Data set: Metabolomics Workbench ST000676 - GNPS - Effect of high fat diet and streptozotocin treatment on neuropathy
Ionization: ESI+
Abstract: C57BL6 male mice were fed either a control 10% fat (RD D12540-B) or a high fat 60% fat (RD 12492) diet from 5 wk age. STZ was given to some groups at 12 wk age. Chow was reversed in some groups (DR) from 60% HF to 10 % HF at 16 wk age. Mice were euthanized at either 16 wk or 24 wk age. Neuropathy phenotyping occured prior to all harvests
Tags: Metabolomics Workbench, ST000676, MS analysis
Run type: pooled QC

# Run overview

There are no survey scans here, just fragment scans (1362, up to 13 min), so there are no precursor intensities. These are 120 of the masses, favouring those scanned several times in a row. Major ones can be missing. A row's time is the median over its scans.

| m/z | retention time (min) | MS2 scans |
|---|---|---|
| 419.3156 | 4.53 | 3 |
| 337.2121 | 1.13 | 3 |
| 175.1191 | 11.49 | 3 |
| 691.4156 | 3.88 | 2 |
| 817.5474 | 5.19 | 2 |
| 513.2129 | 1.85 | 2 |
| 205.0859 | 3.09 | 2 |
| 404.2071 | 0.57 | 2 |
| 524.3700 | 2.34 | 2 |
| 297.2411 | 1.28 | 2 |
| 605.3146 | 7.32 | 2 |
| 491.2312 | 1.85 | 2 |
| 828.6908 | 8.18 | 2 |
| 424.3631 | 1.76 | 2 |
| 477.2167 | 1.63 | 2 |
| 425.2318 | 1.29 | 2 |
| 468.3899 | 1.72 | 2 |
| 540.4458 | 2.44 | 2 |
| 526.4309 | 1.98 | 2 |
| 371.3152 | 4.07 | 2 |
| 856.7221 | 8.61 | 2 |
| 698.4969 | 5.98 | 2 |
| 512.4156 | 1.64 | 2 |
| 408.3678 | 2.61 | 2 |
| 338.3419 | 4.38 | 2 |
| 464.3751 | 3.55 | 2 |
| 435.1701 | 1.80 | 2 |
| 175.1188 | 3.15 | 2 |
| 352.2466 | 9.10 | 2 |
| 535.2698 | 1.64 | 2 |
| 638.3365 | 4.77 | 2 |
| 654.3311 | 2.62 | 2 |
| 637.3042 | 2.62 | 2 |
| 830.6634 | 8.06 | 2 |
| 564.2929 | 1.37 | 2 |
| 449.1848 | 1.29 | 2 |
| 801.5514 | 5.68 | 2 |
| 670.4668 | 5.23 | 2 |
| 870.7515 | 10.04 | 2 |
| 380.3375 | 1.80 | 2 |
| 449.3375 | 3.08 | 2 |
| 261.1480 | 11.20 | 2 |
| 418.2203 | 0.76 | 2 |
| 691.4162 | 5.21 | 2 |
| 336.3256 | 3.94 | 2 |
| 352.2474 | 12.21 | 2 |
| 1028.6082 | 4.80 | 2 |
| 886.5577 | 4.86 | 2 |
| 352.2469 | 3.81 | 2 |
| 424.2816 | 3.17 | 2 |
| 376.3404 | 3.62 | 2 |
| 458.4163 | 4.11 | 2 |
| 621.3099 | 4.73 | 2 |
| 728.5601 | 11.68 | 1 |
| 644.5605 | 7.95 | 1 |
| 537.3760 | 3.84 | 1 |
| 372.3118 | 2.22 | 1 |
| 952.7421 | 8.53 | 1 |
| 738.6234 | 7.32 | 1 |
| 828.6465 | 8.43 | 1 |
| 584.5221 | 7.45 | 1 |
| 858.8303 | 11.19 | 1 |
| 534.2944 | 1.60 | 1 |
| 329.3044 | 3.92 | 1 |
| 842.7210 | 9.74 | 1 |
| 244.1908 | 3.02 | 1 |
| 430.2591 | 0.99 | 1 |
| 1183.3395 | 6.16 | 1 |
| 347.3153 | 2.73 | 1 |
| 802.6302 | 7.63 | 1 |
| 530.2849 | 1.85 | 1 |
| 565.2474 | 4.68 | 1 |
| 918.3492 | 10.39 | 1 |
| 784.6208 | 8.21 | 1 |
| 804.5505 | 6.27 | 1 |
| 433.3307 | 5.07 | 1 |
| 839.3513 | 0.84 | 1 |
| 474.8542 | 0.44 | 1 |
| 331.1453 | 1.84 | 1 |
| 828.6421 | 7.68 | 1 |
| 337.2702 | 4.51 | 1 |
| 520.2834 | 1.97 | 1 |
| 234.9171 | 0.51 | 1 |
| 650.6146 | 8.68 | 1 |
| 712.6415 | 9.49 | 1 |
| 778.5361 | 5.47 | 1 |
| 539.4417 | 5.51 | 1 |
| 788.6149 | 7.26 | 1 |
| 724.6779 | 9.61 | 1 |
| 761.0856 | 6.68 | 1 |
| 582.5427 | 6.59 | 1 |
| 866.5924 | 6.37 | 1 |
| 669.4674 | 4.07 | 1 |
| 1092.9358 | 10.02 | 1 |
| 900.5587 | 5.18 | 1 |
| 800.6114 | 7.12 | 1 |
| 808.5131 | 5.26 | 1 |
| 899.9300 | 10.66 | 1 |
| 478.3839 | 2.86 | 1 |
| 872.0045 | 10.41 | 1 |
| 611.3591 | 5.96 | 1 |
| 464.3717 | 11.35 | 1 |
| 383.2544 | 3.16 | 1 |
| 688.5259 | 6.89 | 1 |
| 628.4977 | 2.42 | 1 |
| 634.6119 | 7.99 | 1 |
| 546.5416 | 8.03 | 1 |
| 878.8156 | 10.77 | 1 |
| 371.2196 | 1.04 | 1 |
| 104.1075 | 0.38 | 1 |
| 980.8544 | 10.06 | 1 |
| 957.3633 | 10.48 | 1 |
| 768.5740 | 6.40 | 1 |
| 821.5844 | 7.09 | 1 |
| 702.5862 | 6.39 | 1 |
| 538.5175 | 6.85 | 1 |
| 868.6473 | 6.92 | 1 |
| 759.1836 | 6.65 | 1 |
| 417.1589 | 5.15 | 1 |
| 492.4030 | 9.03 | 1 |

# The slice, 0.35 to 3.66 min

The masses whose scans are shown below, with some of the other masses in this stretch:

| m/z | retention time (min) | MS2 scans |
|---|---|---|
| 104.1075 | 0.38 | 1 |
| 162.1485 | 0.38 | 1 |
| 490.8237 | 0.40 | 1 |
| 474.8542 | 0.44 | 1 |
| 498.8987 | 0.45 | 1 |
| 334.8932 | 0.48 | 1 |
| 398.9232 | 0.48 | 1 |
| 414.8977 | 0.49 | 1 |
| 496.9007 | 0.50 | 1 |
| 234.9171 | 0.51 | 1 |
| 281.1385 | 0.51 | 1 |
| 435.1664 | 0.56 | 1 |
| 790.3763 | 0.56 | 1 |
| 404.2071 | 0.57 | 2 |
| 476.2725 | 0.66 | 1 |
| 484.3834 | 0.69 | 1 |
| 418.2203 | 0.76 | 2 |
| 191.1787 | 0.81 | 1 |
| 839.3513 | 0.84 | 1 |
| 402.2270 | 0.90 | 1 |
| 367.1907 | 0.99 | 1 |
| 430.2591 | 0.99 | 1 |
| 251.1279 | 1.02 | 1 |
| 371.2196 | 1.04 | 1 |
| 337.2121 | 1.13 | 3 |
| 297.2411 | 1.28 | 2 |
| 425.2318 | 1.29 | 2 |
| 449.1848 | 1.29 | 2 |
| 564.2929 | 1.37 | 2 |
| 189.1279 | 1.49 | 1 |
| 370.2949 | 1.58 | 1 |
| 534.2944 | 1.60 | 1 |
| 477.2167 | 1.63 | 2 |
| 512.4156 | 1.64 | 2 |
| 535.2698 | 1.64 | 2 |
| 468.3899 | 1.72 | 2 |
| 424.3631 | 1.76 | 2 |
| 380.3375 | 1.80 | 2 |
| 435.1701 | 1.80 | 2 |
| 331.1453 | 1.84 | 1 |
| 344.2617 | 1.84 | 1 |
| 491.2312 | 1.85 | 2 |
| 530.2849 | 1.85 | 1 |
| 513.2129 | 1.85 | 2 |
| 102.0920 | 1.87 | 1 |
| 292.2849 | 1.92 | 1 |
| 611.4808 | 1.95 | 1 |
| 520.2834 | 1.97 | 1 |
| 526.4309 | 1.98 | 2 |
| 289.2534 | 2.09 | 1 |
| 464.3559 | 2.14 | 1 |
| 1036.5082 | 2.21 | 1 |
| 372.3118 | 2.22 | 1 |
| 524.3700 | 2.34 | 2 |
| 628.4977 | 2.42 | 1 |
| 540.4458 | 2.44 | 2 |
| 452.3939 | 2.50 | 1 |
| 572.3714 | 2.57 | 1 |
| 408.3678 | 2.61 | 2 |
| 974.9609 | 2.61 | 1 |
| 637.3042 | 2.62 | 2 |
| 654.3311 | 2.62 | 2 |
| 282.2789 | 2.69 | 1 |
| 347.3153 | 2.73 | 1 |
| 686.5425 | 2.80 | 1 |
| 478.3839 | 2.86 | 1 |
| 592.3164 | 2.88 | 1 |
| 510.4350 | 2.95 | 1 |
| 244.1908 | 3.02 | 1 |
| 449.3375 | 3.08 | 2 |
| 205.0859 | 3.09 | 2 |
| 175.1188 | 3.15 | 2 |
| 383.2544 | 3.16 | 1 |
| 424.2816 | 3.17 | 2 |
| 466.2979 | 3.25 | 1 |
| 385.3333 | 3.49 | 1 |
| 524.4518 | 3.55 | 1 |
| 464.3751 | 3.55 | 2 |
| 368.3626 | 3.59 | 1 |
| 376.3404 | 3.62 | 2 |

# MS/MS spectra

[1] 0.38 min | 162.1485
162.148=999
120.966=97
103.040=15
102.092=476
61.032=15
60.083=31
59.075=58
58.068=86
The ion is C8H20NO2+. (p = 0.99).
Structure candidates for C8H20NO2 [M]+, most likely first:
- CCCOC(O)C[N+](C)(C)C (in silico) (14%)
- CC(C)OC(O)C[N+](C)(C)C (in silico) (7%)
- 2,4-dihydroxypentyl(trimethyl)azanium, CC(O)CC(O)C[N+](C)(C)C (4%)
- something else (75%)
Peaks:
- 102.092: C5H12NO+ loss of C3H8O
- 162.148: C8H20NO2+ precursor

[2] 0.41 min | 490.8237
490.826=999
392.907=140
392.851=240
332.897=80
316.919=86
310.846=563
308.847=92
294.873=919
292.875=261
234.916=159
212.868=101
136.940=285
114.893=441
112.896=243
Reads as inorganic or metal-containing ion. (p = 0.80)

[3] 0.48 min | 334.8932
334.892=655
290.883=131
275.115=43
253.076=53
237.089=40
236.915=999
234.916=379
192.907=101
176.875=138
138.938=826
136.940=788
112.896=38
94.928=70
Reads as inorganic or metal-containing ion. (p = 0.80)

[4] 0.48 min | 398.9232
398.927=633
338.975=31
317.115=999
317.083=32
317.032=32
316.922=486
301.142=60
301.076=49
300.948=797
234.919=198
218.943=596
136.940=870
Reads as inorganic or metal-containing ion. (p = 0.80)

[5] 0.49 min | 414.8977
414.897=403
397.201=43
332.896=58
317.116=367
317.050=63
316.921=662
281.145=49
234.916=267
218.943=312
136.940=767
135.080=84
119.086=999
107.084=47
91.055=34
Reads as inorganic or metal-containing ion. (p = 0.80)

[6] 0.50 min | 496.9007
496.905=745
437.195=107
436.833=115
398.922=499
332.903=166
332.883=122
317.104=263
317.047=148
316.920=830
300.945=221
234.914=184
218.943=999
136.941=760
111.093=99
Reads as inorganic or metal-containing ion. (p = 0.80)

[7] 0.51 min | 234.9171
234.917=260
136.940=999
Reads as salt cluster ion (C2H6O6PK2+). This scan alone may not settle the call. (p = 0.95)

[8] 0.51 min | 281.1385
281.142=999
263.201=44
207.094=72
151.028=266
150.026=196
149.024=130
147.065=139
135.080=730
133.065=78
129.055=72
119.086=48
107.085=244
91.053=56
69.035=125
Losses from the precursor: C6H10O4 to 135.080. Small ions: 119.086 C9H11+, 107.085 C8H11+.

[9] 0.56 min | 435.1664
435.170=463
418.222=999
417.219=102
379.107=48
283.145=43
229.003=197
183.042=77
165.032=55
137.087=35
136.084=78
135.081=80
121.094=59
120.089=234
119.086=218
Small ions: 135.081 C9H11O+, 119.086 C9H11+.

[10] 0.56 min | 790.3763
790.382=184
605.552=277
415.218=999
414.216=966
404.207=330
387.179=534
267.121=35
Tentative composition C44H56NO12+. Another ion of the same compound would help confirm this. (p = 0.54).
Peaks:
- 387.179: C22H27O6+
- 404.207: C22H30NO6+
- 415.218: C17H35O11+
- 790.382: C44H56NO12+ precursor

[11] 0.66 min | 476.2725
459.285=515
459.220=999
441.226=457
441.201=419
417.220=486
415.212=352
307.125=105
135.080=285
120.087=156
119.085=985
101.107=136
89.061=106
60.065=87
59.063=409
Small ions: 119.085 C9H11+, 101.107 C5H13N2+, 89.061 C4H9O2+.

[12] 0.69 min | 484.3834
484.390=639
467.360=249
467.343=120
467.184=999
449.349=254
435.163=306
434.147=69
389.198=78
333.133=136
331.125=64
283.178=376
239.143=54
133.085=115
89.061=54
Losses from the precursor: NH3 to 467.360, H2O + NH3 to 449.349.

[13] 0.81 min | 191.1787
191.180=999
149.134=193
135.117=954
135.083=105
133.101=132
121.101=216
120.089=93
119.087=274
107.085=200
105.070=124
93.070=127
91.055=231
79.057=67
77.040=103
The ion is C14H23+. (p = 1.00).
Peaks:
- 91.055: C7H7+
- 93.070: C7H9+ loss of C7H14
- 105.070: C8H9+ loss of C6H14
- 107.085: C8H11+ loss of C6H12
- 121.101: C9H13+ loss of C5H10
- 133.101: C10H13+ loss of C4H10
- 135.117: C10H15+ loss of C4H8
- 149.134: C11H17+ loss of C3H6
- 191.180: C14H23+ precursor

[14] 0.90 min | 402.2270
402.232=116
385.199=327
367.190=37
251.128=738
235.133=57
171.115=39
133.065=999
Tentative composition C23H32NO5+. (p = 0.67).
Peaks:
- 133.065: C9H9O+
- 235.133: C14H19O3+
- 251.128: C14H19O4+
- 385.199: C23H29O5+ loss of NH3
- 402.232: C23H32NO5+ precursor

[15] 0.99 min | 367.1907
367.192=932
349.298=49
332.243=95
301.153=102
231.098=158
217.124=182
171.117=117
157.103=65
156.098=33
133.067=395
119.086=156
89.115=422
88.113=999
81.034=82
Tentative composition C23H27O4+. Another ion of the same compound would help confirm this.

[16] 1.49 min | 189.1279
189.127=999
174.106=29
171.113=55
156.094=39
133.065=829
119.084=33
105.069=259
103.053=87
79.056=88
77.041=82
Tentative composition C13H17O+. Another ion of the same compound would help confirm this. (p = 0.75).
Peaks:
- 105.069: C8H9+ loss of C5H8O
- 133.065: C9H9O+ loss of C4H8
- 189.127: C13H17O+ precursor

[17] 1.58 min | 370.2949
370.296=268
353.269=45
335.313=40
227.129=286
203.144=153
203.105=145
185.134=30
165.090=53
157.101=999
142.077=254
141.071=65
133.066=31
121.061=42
Tentative composition C21H40NO4+. (p = 0.59).
Peaks:
- 142.077: C11H10+•
- 157.101: C12H13+
- 165.090: C10H13O2+
- 203.105: C13H15O2+
- 203.144: C14H19O+
- 227.129: C12H19O4+
- 353.269: C21H37O4+ loss of NH3
- 370.296: C21H40NO4+ precursor

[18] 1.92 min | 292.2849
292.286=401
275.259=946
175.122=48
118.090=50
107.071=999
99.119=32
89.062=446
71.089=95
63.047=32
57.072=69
Tentatively 2-(2-dodecoxyethoxy)ethanol, CCCCCCCCCCCCOCCOCCO or a related isomer (C16H34O3, [M+NH4]+). (p = 0.62). Class: Organooxygen compounds. This scan alone may not settle the call.
Peaks:
- 107.071: C4H11O3+
- 275.259: C16H35O3+ loss of NH3
- 292.286: C16H38NO3+ precursor

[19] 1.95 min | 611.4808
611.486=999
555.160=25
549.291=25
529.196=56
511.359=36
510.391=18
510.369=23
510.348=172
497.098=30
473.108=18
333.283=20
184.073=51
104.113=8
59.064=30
Tentative composition C31H67N2O9+. Another ion of the same compound would help confirm this.

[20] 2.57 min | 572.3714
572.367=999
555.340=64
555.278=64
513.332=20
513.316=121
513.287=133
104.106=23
Tentative composition C28H56NNaO7P+. This scan alone may not settle the call.

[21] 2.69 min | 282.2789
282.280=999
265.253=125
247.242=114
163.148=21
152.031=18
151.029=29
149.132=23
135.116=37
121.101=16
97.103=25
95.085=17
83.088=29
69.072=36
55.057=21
Likely formula C18H35NO ([M+H]+, ion C18H36NO+). (p = 0.90). Class: Fatty Acyls.
Peaks:
- 95.085: C7H11+
- 121.101: C9H13+
- 135.116: C10H15+
- 149.132: C11H17+
- 247.242: C18H31+ loss of H2O + NH3
- 265.253: C18H33O+ loss of NH3
- 282.280: C18H36NO+ precursor

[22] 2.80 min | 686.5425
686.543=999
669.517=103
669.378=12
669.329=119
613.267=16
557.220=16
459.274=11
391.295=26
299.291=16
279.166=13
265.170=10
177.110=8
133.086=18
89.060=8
Losses from the precursor: NH3 to 669.517. Small ions: 89.060 C4H9O2+.

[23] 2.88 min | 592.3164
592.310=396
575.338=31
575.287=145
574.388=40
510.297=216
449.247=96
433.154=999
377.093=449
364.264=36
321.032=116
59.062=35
Candidate ion formulas, none certain: C37H42N3O4+, score 0.21.

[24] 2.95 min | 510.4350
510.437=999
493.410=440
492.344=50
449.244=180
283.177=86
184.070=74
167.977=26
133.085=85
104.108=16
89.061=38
Likely formula C27H56O7 ([M+NH4]+, ion C27H60NO7+). (p = 0.95). Class: Organooxygen compounds.
Structure candidates for C27H56O7 [M+NH4]+, most likely first:
- CCCCCCCCCCCCCCCOCCOCCOCCOCCOCCOCCO (51%)
- something else (49%)
Peaks:
- 283.177: C12H27O7+
- 493.410: C27H57O7+ loss of NH3
- 510.437: C27H60NO7+ precursor

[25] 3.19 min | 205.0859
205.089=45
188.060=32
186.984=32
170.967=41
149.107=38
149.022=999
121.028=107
The ion is C12H13O3+. This scan alone may not settle the call.

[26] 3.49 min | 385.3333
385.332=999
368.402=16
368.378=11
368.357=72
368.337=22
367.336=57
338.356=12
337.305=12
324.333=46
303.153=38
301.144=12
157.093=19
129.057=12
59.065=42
No annotation.

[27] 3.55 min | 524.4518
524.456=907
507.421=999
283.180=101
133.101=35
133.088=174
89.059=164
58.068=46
Tentative composition C28H62NO7+. This scan alone may not settle the call.

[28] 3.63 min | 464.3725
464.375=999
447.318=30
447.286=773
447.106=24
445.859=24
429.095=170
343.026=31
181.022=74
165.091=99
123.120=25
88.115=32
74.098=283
Tentative composition C28H50NO4+. This scan alone may not settle the call.

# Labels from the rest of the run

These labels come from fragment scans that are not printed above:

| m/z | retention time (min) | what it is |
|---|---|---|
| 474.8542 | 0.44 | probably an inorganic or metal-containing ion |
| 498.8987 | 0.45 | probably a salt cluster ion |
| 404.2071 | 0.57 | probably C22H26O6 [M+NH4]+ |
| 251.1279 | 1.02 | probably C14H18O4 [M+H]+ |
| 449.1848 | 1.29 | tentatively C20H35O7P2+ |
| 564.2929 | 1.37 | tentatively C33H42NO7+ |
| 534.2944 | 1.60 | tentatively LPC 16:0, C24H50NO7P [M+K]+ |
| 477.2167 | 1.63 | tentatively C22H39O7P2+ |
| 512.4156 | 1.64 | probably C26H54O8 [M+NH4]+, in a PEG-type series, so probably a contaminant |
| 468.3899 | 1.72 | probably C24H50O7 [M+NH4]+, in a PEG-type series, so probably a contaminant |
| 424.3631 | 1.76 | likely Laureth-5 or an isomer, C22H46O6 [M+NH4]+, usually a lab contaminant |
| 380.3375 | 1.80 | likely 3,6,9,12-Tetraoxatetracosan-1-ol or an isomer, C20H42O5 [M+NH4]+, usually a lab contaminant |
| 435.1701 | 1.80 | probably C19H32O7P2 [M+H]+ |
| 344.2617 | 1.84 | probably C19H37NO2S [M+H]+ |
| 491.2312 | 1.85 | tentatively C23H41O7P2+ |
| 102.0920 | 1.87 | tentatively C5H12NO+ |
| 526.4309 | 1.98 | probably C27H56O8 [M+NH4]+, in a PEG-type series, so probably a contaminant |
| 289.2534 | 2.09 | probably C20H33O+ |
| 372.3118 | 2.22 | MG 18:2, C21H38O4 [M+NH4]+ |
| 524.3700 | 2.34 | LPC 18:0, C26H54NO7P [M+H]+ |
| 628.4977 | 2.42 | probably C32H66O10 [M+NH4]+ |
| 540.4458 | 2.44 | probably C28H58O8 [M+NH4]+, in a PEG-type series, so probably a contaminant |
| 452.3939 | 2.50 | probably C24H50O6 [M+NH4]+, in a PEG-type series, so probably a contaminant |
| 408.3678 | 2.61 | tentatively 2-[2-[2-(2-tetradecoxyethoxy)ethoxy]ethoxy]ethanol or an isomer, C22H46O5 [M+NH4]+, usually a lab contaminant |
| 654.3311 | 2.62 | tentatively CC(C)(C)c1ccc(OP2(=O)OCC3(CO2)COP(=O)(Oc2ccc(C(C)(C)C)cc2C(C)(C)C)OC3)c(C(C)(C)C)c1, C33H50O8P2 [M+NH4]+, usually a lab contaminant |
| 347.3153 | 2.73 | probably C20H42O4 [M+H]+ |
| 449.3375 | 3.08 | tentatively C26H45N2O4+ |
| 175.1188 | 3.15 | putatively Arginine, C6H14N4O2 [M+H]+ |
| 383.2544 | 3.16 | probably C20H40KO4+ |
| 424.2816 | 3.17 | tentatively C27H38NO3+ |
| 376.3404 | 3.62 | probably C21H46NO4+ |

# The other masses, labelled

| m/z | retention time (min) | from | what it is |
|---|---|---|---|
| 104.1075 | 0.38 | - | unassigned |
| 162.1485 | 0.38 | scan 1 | C8H20NO2+ |
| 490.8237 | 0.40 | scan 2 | probably an inorganic or metal-containing ion |
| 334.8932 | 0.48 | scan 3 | probably an inorganic or metal-containing ion |
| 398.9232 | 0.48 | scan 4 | probably an inorganic or metal-containing ion |
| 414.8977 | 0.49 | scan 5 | probably an inorganic or metal-containing ion |
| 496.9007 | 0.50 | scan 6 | probably an inorganic or metal-containing ion |
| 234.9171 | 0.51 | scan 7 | probably a salt cluster ion |
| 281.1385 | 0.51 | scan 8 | unassigned |
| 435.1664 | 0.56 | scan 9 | unassigned |
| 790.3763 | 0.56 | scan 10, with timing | probably [2M+NH4]+ of the molecule that gives 404.2071 (C22H26O6) |
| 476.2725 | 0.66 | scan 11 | unassigned |
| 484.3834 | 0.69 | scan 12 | unassigned |
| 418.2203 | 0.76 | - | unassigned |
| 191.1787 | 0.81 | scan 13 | C14H23+ |
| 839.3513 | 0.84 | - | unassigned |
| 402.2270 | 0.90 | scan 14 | tentatively C23H32NO5+ |
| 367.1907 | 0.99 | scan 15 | tentatively C23H27O4+ |
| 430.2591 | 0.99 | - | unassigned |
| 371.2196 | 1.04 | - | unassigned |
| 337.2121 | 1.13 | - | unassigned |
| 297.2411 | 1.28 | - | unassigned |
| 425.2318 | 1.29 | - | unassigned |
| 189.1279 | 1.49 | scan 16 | tentatively C13H17O+ |
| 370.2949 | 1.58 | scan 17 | tentatively C21H40NO4+ |
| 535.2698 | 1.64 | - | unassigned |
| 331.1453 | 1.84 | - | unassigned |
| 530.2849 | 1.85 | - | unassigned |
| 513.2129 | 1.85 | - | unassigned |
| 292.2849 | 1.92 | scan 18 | tentatively 2-(2-dodecoxyethoxy)ethanol or an isomer, C16H34O3 [M+NH4]+, usually a lab contaminant |
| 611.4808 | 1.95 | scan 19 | tentatively C31H67N2O9+ |
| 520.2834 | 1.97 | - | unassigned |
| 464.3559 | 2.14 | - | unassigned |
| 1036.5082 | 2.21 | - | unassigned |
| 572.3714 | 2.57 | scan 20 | tentatively C28H56NNaO7P+ |
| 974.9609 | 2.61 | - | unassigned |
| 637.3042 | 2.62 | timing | probably [M+H]+ of the molecule that gives 654.3311 (C33H50O8P2), usually a lab contaminant |
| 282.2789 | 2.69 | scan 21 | probably C18H35NO [M+H]+ |
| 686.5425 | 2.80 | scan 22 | unassigned |
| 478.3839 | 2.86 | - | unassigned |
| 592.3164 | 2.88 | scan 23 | unassigned |
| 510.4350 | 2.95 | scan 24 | probably C27H56O7 [M+NH4]+ |
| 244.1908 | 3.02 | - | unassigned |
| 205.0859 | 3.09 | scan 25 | probably C12H13O3+ |
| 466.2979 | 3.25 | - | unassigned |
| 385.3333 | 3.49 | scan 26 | unassigned |
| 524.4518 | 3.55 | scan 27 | tentatively C28H62NO7+ |
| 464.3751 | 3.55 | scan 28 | tentatively C28H50NO4+ |
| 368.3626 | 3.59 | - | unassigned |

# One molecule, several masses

- At 0.57 min, 2 masses probably come from one molecule, C22H26O6: 404.2071 [M+NH4]+ and 790.3763 [2M+NH4]+.
- At 2.62 min, 2 masses probably come from one molecule, tentatively CC(C)(C)c1ccc(OP2(=O)OCC3(CO2)COP(=O)(Oc2ccc(C(C)(C)C)cc2C(C)(C)C)OC3)c(C(C)(C)C)c1 (C33H50O8P2), usually a lab contaminant: 654.3311 [M+NH4]+ and 637.3042 [M+H]+.